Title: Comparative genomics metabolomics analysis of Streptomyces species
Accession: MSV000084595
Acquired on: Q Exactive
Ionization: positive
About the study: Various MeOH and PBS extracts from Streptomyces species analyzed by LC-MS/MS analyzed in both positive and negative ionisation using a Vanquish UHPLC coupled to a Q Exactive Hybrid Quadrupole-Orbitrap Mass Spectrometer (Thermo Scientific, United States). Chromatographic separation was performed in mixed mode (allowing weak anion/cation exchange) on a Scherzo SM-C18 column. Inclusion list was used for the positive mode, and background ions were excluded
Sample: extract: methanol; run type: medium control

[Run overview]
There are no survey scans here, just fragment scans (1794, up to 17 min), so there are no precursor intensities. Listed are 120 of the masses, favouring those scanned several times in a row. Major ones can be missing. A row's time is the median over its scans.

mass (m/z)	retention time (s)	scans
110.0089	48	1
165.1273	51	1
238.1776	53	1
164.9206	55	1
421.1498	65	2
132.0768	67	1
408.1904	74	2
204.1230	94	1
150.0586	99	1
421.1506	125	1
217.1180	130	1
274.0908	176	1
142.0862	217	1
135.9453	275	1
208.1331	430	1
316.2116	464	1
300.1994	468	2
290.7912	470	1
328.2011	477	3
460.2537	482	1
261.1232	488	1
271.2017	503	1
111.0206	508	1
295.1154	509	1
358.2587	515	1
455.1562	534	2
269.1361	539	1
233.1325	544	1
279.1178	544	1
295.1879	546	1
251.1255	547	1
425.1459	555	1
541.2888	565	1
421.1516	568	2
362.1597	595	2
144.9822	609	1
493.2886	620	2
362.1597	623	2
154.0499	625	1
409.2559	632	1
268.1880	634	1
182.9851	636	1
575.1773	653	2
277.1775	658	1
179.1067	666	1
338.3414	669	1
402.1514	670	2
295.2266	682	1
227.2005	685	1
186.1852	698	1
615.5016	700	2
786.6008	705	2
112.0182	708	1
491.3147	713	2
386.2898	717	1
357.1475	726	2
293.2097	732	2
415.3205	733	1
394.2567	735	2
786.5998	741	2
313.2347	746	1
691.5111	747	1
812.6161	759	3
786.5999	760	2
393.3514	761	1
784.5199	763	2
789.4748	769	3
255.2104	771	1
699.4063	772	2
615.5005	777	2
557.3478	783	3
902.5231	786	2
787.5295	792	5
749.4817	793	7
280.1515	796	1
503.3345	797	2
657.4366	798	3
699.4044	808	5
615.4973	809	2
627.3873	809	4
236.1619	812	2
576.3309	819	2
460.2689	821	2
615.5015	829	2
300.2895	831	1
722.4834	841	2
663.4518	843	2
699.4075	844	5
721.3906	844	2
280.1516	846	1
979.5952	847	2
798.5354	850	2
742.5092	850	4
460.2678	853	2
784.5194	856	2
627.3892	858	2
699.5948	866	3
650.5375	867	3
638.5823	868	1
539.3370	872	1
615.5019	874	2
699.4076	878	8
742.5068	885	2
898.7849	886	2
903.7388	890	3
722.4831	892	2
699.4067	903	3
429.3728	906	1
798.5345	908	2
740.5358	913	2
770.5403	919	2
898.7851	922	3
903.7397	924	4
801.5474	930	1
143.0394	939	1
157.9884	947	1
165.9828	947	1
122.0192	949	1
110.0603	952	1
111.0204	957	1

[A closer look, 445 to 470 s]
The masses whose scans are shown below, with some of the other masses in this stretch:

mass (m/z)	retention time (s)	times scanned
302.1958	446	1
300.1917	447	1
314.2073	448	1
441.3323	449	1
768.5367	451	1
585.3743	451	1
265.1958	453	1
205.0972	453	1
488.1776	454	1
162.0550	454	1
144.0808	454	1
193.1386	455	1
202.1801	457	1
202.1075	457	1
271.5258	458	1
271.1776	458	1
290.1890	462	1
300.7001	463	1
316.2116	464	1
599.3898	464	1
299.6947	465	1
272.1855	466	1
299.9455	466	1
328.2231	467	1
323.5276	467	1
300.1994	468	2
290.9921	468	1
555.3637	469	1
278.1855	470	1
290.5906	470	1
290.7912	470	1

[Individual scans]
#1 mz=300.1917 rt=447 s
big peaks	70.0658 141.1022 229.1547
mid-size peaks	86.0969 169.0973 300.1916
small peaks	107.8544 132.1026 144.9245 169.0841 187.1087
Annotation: Ion C14H26N3O4+, likely [M+H]+ of C14H25N3O4; structure open.
Ranked candidates for C14H25N3O4 [M+H]+:
  48% Ala-Pro-Ile, CCC(C)C(NC(=O)C1CCCN1C(=O)C(C)N)C(=O)O
  12% Ala-Pro-Leu, CC(C)CC(NC(=O)C1CCCN1C(=O)C(C)N)C(=O)O
  40% none of these
Fragment ions:
  70.0658 = C4H8N+
  86.0969 = C5H12N+
  141.1022 = C7H13N2O+ (loss of C7H13NO3)
  169.0973 = C8H13N2O2+ (loss of C6H13NO2)
  229.1547 = C11H21N2O3+ (loss of C3H5NO)
  300.1916 = C14H26N3O4+ precursor

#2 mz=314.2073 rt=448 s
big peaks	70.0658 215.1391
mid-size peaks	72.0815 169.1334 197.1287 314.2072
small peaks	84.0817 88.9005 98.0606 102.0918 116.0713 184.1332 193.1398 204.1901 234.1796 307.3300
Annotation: Ion C15H28N3O4+, likely [M+H]+ of C15H27N3O4; structure open. Likely class: Carboxylic acids and derivatives.
Ranked candidates for C15H27N3O4 [M+H]+:
  22% Val-Pro-Val, CC(C)C(N)C(=O)N1CCCC1C(=O)NC(C(=O)O)C(C)C
  8% Pro-Val-Val, CC(C)C(NC(=O)C(NC(=O)C1CCCN1)C(C)C)C(=O)O
  6% Val-Val-Pro, CC(C)C(N)C(=O)NC(C(=O)N1CCCC1C(=O)O)C(C)C
  64% none of these
Fragment ions:
  70.0658 = C4H8N+
  72.0815 = C4H10N+
  169.1334 = C9H17N2O+ (loss of C6H11NO3)
  197.1287 = C10H17N2O2+ (loss of C5H11NO2)
  215.1391 = C10H19N2O3+ (loss of C5H9NO)
  314.2072 = C15H28N3O4+ precursor

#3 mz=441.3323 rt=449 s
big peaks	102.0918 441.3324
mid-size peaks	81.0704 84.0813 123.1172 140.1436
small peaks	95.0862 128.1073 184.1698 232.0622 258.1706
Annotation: Ion C24H45N2O5+, likely [M+H]+ of C24H44N2O5; structure open. Likely class: Piperidines.
Ranked candidates for C24H44N2O5 [M+H]+:
  16% CC1(C)CC(OC(=O)CCC(=O)OC2CC(C)(C)N(CCO)C(C)(C)C2)CC(C)(C)N1 (in silico)
  84% none of these
Fragment ions:
  81.0704 = C6H9+
  84.0813 = C5H10N+
  102.0918 = C5H12NO+
  123.1172 = C9H15+
  140.1436 = C9H18N+
  441.3324 = C24H45N2O5+ precursor

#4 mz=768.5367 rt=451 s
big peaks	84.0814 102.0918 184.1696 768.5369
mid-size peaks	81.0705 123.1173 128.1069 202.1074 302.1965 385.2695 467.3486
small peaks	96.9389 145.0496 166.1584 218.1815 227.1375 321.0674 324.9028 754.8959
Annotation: Low-mass fragments fit 128.1069 C7H14NO+, 123.1173 C9H15+, 102.0918 C5H12NO+, 84.0814 C5H10N+, 81.0705 C6H9+.

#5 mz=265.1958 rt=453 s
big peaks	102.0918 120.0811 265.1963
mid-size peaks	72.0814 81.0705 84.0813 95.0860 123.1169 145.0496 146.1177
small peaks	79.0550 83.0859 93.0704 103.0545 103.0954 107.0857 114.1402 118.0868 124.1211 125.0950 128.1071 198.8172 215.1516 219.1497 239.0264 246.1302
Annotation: Low-mass fragments fit 146.1177 C7H16NO2+, 102.0918 C5H12NO+, 95.0860 C7H11+, 81.0705 C6H9+.

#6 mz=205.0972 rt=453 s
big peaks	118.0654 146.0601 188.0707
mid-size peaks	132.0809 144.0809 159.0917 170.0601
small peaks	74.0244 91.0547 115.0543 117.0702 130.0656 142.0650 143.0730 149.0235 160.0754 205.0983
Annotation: C11H12N2O2, seen as [M+H]+. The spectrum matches Tryptophan, NC(Cc1c[nH]c2ccccc12)C(=O)O (MSI level 2). Alternative with the same formula: O=C(O)CNCc1c[nH]c2ccccc12. Class: Organoheterocyclic compounds / Indoles and derivatives.
Fragment ions:
  74.0244 = C2H4NO2+ (loss of C9H9N)
  91.0547 = C7H7+ (loss of C4H6N2O2)
  115.0543 = C9H7+ (loss of C2H6N2O2)
  118.0654 = C8H8N+ (loss of C3H5NO2)
  130.0656 = C9H8N+ (loss of C2H5NO2)
  132.0809 = C9H10N+ (loss of C2H3NO2)
  142.0650 = C10H8N+ (loss of CH5NO2)
  144.0809 = C10H10N+ (loss of CH3NO2)
  146.0601 = C9H8NO+ (loss of C2H5NO)
  159.0917 = C10H11N2+ (loss of CH2O2)
  160.0754 = C10H10NO+ (loss of CH3NO)
  170.0601 = C11H8NO+ (loss of H2O + NH3)
  188.0707 = C11H10NO2+ (loss of NH3)
  205.0983 = C11H13N2O2+ precursor

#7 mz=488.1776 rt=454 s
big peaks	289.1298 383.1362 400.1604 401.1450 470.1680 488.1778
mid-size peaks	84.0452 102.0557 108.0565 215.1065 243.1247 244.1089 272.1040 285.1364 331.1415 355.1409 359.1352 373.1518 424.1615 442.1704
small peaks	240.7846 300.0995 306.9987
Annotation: Tentative composition C22H26N5O8+.
Fragment ions:
  84.0452 = C4H6NO+
  102.0557 = C4H8NO2+
  108.0565 = C5H6N3+
  215.1065 = C14H15O2+
  243.1247 = C13H15N4O+
  244.1089 = C13H14N3O2+
  272.1040 = C14H14N3O3+
  285.1364 = C17H19NO3+•
  300.0995 = C15H14N3O4+ (loss of C7H12N2O4)
  331.1415 = C16H19N4O4+ (loss of C6H7NO4)
  355.1409 = C18H19N4O4+ (loss of C4H7NO4)
  359.1352 = C17H19N4O5+ (loss of C5H7NO3)
  373.1518 = C18H21N4O5+ (loss of C4H5NO3)
  383.1362 = C19H19N4O5+ (loss of C3H7NO3)
  424.1615 = C21H22N5O5+ (loss of CH2O2 + H2O)
  470.1680 = C22H24N5O7+ (loss of H2O)
  488.1778 = C22H26N5O8+ precursor

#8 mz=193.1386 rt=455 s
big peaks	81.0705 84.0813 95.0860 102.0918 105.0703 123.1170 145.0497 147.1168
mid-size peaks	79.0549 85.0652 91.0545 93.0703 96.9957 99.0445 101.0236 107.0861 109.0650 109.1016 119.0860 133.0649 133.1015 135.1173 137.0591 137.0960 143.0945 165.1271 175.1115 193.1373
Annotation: Low-mass fragments fit 102.0918 C5H12NO+.

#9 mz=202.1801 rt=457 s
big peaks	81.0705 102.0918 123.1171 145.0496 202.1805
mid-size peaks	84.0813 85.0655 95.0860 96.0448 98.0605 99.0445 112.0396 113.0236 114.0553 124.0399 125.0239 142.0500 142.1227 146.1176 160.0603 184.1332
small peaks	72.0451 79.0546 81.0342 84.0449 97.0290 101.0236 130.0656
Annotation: The ion is C11H24NO2+.
Fragment ions:
  72.0451 = C3H6NO+ (loss of C8H18O)
  79.0546 = C6H7+
  81.0342 = C5H5O+
  81.0705 = C6H9+
  84.0449 = C4H6NO+
  84.0813 = C5H10N+ (loss of C6H14O2)
  85.0655 = C5H9O+ (loss of C6H15NO)
  95.0860 = C7H11+
  98.0605 = C5H8NO+
  99.0445 = C5H7O2+
  102.0918 = C5H12NO+ (loss of C6H12O)
  123.1171 = C9H15+
  142.1227 = C8H16NO+ (loss of C3H8O)
  146.1176 = C7H16NO2+ (loss of C4H8)
  202.1805 = C11H24NO2+ precursor

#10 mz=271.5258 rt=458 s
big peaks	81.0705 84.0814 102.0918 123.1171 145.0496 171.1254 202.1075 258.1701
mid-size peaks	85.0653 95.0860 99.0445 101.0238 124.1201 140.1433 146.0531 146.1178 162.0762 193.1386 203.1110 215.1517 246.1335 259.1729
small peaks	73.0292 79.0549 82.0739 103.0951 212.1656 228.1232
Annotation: No annotation.

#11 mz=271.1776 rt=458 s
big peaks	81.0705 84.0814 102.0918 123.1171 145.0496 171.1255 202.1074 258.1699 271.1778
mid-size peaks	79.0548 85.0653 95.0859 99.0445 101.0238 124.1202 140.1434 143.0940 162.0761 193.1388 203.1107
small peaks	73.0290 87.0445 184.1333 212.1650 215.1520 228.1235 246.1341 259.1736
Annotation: Low-mass fragments fit 140.1434 C9H18N+, 123.1171 C9H15+, 102.0918 C5H12NO+, 95.0859 C7H11+, 85.0653 C5H9O+, 84.0814 C5H10N+, 81.0705 C6H9+, 79.0548 C6H7+.

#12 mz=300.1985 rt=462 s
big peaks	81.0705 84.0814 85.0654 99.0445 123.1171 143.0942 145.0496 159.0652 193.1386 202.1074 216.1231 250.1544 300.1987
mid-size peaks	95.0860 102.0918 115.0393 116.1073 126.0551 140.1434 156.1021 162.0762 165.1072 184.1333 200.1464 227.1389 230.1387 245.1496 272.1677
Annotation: Low-mass fragments fit 156.1021 C8H14NO2+, 140.1434 C9H18N+, 126.0551 C6H8NO2+, 123.1171 C9H15+, 116.1073 C6H14NO+, 102.0918 C5H12NO+, 99.0445 C5H7O2+, 95.0860 C7H11+, 85.0654 C5H9O+, 84.0814 C5H10N+, 81.0705 C6H9+.

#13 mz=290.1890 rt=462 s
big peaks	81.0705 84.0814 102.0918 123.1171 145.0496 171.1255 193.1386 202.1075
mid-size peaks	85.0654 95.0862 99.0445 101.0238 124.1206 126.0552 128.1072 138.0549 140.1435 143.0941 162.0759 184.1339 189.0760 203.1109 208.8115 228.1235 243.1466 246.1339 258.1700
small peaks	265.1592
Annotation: Low-mass fragments fit 140.1435 C9H18N+, 128.1072 C7H14NO+, 123.1171 C9H15+, 102.0918 C5H12NO+, 99.0445 C5H7O2+, 95.0862 C7H11+, 85.0654 C5H9O+, 84.0814 C5H10N+, 81.0705 C6H9+.

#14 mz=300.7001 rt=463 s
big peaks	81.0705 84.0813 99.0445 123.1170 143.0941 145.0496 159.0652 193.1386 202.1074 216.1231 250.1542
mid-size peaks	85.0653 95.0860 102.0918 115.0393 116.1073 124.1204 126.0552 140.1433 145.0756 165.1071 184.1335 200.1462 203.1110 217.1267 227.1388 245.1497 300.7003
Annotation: Low-mass fragments fit 99.0445 C5H7O2+, 95.0860 C7H11+, 85.0653 C5H9O+, 84.0813 C5H10N+, 81.0705 C6H9+.

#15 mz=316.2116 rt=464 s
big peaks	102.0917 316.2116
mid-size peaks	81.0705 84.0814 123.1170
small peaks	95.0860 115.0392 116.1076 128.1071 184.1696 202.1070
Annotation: Ion C16H30NO5+, likely [M+H]+ of C16H29NO5; structure open. Likely class: Fatty Acyls.
Ranked candidates for C16H29NO5 [M+H]+:
  11% COC(=O)CCC(=O)OCCN1C(C)(C)CC(O)CC1(C)C
  3% CC1(C)CC(OC(=O)CCCC(=O)O)CC(C)(C)N1CCO (in silico)
  3% COC(=O)CCC(=O)OC1CC(C)(C)N(CCO)C(C)(C)C1 (in silico)
  83% none of these
Fragment ions:
  81.0705 = C6H9+
  84.0814 = C5H10N+
  102.0917 = C5H12NO+
  115.0392 = C5H7O3+
  123.1170 = C9H15+ (loss of C7H15NO5)
  128.1071 = C7H14NO+ (loss of C9H16O4)
  316.2116 = C16H30NO5+ precursor

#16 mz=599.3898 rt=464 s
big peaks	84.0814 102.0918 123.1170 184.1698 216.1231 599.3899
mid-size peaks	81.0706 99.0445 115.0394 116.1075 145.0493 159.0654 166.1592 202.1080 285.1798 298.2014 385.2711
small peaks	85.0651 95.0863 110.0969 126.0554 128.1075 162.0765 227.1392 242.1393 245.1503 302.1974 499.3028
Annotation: Tentative composition C31H55N2O9+.
Fragment ions:
  81.0706 = C6H9+
  84.0814 = C5H10N+
  85.0651 = C5H9O+
  95.0863 = C7H11+
  99.0445 = C5H7O2+
  102.0918 = C5H12NO+
  110.0969 = C7H12N+
  115.0394 = C5H7O3+
  116.1075 = C6H14NO+
  123.1170 = C9H15+
  126.0554 = C6H8NO2+
  128.1075 = C7H14NO+
  145.0493 = C6H9O4+
  159.0654 = C7H11O4+
  162.0765 = C6H12NO4+
  166.1592 = C11H20N+
  184.1698 = C11H22NO+
  202.1080 = C9H16NO4+
  216.1231 = C10H18NO4+
  227.1392 = C11H19N2O3+
  242.1393 = C12H20NO4+
  298.2014 = C16H28NO4+
  302.1974 = C15H28NO5+
  385.2711 = C20H37N2O5+
  499.3028 = C25H43N2O8+ (loss of C6H12O)
  599.3899 = C31H55N2O9+ precursor

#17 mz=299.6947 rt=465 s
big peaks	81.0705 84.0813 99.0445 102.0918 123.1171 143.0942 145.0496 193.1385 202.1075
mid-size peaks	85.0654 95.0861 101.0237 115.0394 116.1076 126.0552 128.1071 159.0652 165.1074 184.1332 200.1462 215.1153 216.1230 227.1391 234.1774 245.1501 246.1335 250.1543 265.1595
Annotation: Low-mass fragments fit 99.0445 C5H7O2+, 95.0861 C7H11+, 85.0654 C5H9O+, 84.0813 C5H10N+, 81.0705 C6H9+.

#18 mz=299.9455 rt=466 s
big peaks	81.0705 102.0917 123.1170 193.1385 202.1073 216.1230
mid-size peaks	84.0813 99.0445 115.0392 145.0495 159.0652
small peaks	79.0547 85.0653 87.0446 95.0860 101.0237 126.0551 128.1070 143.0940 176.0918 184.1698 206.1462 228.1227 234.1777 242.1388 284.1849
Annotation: Low-mass fragments fit 99.0445 C5H7O2+, 84.0813 C5H10N+, 81.0705 C6H9+.

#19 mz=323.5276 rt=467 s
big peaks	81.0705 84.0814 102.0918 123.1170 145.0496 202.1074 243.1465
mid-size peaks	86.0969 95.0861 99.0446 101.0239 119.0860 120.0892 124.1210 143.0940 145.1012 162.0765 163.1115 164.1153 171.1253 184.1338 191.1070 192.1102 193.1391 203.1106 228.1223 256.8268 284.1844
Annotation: Low-mass fragments fit 123.1170 C9H15+, 119.0860 C9H11+, 102.0918 C5H12NO+, 101.0239 C4H5O3+, 99.0446 C5H7O2+, 95.0861 C7H11+, 86.0969 C5H12N+, 84.0814 C5H10N+.

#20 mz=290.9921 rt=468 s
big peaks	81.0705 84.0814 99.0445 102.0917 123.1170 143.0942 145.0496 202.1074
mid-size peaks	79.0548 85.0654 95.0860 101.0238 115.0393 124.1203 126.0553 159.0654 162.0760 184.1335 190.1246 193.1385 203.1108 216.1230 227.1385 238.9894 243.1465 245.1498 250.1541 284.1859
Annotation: Low-mass fragments fit 115.0393 C5H7O3+, 101.0238 C4H5O3+, 99.0445 C5H7O2+, 85.0654 C5H9O+, 84.0814 C5H10N+, 81.0705 C6H9+, 79.0548 C6H7+.

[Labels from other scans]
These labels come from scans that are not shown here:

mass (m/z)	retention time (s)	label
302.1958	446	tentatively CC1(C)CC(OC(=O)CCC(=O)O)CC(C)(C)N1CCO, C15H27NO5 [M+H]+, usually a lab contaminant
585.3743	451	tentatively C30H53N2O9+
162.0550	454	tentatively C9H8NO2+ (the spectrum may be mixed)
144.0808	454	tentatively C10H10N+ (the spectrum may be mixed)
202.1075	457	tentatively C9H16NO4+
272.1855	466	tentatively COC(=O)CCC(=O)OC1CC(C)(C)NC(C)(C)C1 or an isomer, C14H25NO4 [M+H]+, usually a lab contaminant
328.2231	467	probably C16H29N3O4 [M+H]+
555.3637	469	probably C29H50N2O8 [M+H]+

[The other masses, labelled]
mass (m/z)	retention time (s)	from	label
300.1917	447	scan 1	probably C14H25N3O4 [M+H]+
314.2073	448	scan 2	probably C15H27N3O4 [M+H]+
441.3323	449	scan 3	probably C24H44N2O5 [M+H]+
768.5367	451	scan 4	no label
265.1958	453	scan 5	no label
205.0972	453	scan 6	putatively Tryptophan or an isomer, C11H12N2O2 [M+H]+
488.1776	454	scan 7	tentatively C22H26N5O8+
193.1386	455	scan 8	no label
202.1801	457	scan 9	C11H24NO2+
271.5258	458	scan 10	no label
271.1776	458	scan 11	no label
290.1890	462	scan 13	no label
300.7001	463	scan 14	no label
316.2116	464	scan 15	probably C16H29NO5 [M+H]+
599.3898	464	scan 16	tentatively C31H55N2O9+
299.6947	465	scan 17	no label
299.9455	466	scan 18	no label
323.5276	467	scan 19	no label
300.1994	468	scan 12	no label
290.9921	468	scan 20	no label
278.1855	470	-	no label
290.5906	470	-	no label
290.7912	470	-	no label